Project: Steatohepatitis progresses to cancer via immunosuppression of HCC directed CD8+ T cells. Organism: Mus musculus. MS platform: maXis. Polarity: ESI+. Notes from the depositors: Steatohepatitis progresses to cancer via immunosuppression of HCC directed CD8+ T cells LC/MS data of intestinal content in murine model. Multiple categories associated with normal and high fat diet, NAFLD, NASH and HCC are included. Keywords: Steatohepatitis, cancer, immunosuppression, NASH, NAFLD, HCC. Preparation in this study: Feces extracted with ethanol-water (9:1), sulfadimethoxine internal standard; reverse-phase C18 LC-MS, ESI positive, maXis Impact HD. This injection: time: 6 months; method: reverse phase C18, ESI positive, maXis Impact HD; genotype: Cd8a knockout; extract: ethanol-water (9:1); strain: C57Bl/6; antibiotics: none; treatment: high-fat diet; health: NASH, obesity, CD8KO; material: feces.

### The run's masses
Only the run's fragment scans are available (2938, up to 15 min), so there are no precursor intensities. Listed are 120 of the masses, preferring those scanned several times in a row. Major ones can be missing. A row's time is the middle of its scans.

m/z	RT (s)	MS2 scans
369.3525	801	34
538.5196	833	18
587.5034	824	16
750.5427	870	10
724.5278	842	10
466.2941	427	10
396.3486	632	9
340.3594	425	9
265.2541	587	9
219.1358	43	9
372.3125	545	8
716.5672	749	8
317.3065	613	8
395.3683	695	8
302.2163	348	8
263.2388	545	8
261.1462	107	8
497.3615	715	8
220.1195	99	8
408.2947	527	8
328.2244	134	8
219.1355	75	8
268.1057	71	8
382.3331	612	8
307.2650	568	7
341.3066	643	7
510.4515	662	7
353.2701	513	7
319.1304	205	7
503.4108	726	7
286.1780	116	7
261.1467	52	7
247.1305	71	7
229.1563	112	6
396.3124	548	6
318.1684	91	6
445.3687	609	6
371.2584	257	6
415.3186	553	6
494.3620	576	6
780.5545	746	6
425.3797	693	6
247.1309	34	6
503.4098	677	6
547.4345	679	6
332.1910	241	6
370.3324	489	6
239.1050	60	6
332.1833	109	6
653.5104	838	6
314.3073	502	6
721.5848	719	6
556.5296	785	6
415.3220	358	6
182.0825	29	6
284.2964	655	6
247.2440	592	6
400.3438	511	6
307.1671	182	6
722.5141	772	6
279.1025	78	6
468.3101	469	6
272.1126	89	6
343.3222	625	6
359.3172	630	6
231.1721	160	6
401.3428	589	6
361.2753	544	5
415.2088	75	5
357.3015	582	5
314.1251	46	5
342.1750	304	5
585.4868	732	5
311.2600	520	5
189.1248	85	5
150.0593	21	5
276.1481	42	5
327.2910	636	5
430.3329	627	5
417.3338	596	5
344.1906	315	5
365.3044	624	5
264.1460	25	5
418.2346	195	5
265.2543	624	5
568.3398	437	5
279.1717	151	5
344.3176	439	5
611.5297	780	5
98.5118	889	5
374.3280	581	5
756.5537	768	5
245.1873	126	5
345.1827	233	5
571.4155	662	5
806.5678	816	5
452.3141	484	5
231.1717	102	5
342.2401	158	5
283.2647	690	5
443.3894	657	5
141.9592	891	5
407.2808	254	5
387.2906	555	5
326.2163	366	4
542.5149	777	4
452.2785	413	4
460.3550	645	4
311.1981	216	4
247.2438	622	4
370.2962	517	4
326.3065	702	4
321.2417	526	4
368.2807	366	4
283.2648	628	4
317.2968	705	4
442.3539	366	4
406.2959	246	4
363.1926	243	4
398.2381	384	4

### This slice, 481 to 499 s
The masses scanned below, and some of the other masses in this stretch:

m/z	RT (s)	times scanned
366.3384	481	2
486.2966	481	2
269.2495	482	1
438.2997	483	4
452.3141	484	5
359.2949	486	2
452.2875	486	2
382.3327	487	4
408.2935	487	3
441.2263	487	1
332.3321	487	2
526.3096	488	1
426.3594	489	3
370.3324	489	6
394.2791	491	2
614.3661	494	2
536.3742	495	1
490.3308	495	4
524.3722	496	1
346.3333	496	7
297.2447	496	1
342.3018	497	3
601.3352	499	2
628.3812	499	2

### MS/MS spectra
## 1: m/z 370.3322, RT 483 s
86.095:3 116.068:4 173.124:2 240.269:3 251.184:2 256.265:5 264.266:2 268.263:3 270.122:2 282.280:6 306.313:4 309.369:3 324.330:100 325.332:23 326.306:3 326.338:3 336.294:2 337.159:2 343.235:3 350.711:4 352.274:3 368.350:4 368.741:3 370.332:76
The ion is C22H44NO3+. A better scan would help confirm this.

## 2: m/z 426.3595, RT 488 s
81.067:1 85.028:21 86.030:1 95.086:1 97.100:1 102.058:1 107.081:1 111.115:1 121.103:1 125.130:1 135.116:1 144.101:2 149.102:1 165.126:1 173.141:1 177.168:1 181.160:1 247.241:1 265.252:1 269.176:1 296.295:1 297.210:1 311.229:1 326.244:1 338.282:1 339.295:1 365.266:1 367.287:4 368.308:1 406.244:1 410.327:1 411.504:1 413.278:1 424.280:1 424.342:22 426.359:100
Lipid: CAR 18:1 (C25H47NO4, [M+H]+). Double-bond position and branching are not determined.
Fragment ions:
  85.028 C4H5O2+
  144.101 C7H14NO2+
  269.176 C15H25O4+
  367.287 C22H39O4+ (C3H9N lost)
  426.359 C25H48NO4+ (precursor)

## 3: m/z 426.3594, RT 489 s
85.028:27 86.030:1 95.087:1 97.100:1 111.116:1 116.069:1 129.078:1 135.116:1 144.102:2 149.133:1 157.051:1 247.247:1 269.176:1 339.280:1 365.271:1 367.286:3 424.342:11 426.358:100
Fragments are those of a acylcarnitine. Mass fits CAR 18:1, C25H47NO4, as [M+H]+.
Fragment ions:
  85.028 C4H5O2+
  144.102 C7H14NO2+
  367.286 C22H39O4+ (C3H9N lost)
  426.358 C25H48NO4+ (precursor)

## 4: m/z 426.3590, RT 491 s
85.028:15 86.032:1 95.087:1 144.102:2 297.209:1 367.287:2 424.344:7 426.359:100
acylcarnitine; CAR 18:1; C25H47NO4; [M+H]+. The chain is known only by its carbons and double bonds.
Fragment ions:
  85.028 C4H5O2+
  144.102 C7H14NO2+
  367.287 C22H39O4+ (C3H9N lost)
  426.359 C25H48NO4+ (precursor)

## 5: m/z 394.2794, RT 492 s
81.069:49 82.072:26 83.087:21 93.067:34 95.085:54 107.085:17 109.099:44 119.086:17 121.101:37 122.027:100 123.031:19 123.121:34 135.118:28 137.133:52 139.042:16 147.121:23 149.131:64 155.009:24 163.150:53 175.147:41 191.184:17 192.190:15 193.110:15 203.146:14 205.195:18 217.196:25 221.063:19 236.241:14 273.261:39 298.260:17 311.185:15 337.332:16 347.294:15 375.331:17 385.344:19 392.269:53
Ion formula probably C23H40NO2S+.

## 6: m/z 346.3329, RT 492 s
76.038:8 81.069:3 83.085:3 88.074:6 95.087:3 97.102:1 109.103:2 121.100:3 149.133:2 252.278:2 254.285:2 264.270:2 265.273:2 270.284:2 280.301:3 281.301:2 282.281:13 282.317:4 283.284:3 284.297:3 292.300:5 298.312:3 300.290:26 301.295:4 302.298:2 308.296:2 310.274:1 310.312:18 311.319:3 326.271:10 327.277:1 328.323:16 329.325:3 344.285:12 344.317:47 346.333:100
Ion C20H44NO3+, likely [M+H]+ of C20H43NO3; structure open.

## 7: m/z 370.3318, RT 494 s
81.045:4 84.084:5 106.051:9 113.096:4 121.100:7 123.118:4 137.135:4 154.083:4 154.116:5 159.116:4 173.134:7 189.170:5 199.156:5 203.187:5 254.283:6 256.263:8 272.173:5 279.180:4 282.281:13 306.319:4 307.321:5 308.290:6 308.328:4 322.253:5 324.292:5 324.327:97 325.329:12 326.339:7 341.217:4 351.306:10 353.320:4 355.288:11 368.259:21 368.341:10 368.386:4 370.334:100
The ion is C22H44NO3+. Confidence 0.96.
Fragment ions:
  113.096 C7H13O+
  121.100 C9H13+
  159.116 C12H15+
  254.283 C17H36N+
  256.263 C16H34NO+
  282.281 C18H36NO+ (C4H8O2 lost)
  324.292 C20H38NO2+ (C2H6O lost)
  324.327 C21H42NO+ (CH2O2 lost)
  370.334 C22H44NO3+ (precursor)

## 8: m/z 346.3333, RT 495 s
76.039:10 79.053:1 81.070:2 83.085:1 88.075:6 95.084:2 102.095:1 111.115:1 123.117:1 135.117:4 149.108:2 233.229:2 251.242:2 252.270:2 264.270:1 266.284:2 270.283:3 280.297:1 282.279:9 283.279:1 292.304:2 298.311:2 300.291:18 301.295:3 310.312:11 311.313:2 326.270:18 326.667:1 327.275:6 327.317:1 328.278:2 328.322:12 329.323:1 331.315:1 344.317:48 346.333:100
Ion C20H44NO3+, likely [M+H]+ of C20H43NO3; structure open.

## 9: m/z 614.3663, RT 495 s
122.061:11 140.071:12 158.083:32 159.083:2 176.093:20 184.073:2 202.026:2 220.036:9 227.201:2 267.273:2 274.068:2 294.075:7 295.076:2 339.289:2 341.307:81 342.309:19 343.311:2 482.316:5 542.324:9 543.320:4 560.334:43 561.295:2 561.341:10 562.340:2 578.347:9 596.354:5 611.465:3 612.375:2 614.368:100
Formula candidates: C30H52N3O10+ 0.36. Precursor loses 2 H2O to 578.347, 3 H2O to 560.334.

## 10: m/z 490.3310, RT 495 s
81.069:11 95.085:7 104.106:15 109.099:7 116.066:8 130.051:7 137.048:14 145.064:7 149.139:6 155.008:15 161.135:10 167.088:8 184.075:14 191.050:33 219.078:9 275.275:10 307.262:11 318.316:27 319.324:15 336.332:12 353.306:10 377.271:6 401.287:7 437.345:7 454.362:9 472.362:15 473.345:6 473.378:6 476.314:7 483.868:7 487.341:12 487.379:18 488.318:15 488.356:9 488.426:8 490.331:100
Ion formula probably C25H49NO6P+. A better scan would help confirm this.

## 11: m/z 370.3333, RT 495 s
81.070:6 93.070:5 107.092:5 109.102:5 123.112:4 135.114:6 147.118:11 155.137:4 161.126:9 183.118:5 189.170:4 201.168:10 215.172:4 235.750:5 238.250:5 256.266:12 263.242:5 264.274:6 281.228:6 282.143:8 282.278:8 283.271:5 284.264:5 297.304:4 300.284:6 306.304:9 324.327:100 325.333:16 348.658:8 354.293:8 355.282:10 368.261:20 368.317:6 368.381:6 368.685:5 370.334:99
The ion is C22H44NO3+. Confidence 0.98.
Fragment ions:
  81.070 C6H9+
  93.070 C7H9+
  109.102 C8H13+
  147.118 C11H15+
  256.266 C16H34NO+
  282.278 C18H36NO+ (C4H8O2 lost)
  324.327 C21H42NO+ (CH2O2 lost)
  370.334 C22H44NO3+ (precursor)

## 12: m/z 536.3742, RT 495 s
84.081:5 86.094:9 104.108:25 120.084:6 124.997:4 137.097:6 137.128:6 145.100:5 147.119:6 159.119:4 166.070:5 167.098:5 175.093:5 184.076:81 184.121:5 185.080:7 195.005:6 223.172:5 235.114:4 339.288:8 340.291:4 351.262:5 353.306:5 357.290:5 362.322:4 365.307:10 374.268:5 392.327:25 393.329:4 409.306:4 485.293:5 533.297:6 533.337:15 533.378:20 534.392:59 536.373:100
lysophosphatidylcholine; LPC 19:1; C27H54NO7P; [M+H]+. The chain is known only by its carbons and double bonds.
Fragment ions:
  84.081 C5H10N+
  104.108 C5H14NO+
  137.097 C9H13O+
  184.076 C12H10NO+
  195.005 C5H8O6P+
  235.114 C17H15O+
  339.288 C21H39O3+
  353.306 C22H41O3+
  365.307 C23H41O3+
  392.327 C21H47NO3P+
  409.306 C21H46O5P+
  536.373 C27H55NO7P+ (precursor)

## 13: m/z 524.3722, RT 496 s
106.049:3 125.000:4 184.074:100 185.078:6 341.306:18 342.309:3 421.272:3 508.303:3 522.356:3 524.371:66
The ion is C26H55NO7P+. Confidence 1.00.
Fragment ions:
  125.000 C2H6O4P+
  184.074 C5H15NO4P+
  341.306 C21H41O3+
  524.371 C26H55NO7P+ (precursor)

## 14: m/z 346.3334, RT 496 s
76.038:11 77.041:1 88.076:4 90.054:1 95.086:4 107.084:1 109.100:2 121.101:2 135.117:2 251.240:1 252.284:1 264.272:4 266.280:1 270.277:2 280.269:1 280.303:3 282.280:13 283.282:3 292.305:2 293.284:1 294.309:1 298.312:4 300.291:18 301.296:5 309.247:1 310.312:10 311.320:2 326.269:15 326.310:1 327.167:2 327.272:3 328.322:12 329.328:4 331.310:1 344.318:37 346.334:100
Ion C20H44NO3+, likely [M+H]+ of C20H43NO3; structure open. Confidence 0.95.
Fragment ions:
  76.038 C2H6NO2+
  88.076 C4H10NO+
  95.086 C7H11+
  121.101 C9H13+
  135.117 C10H15+
  282.280 C18H36NO+
  298.312 C19H40NO+ (CH4O2 lost)
  300.291 C18H38NO2+ (C2H6O lost)
  310.312 C20H40NO+ (2 H2O lost)
  328.322 C20H42NO2+ (H2O lost)
  346.334 C20H44NO3+ (precursor)

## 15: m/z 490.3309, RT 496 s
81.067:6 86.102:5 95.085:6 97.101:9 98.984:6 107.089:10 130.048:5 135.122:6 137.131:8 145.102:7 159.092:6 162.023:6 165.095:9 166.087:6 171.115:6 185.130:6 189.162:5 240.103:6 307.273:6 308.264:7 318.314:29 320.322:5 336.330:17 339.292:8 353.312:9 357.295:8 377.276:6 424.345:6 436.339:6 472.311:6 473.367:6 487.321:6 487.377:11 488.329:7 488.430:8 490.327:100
Ion formula probably C25H49NO6P+. A better scan would help confirm this.

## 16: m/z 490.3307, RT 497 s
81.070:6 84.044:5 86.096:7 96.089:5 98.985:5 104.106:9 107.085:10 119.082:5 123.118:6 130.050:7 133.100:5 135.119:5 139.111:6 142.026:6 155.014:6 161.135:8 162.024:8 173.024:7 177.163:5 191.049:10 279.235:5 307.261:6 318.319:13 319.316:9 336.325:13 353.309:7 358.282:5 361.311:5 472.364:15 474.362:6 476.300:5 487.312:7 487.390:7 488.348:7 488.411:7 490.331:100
Ion formula probably C25H49NO6P+. A better scan would help confirm this.

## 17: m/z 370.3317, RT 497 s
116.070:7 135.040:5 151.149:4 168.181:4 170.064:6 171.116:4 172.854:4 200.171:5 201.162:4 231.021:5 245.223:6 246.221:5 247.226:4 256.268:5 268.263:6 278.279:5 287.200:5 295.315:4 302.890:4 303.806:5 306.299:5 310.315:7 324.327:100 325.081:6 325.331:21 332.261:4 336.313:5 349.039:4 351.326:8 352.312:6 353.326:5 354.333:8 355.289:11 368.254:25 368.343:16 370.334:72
The ion is C22H44NO3+. Confidence 0.98.
Fragment ions:
  116.070 C5H10NO2+
  151.149 C11H19+
  247.226 C14H31O3+
  268.263 C17H34NO+
  324.327 C21H42NO+ (CH2O2 lost)
  370.334 C22H44NO3+ (precursor)

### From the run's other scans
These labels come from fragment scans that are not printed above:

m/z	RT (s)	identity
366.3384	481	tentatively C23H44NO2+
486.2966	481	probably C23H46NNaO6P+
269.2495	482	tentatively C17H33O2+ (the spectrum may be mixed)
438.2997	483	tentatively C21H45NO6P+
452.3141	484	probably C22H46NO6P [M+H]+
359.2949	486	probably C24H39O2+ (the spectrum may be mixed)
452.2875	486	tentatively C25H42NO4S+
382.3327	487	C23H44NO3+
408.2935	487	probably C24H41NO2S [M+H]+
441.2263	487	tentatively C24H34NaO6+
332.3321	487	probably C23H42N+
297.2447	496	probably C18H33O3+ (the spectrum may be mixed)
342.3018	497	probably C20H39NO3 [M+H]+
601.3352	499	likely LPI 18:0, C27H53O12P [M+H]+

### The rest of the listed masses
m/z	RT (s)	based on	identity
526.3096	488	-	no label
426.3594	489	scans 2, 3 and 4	CAR 18:1, C25H47NO4 [M+H]+
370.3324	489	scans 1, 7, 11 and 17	probably C22H44NO3+
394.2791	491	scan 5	tentatively C23H40NO2S+
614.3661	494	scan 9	no label
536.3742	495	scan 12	LPC 19:1, C27H54NO7P [M+H]+
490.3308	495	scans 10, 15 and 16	tentatively C25H49NO6P+
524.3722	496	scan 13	C26H55NO7P+
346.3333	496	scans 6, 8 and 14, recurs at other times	probably C20H43NO3 [M+H]+ (perhaps background, or a peak's tail)
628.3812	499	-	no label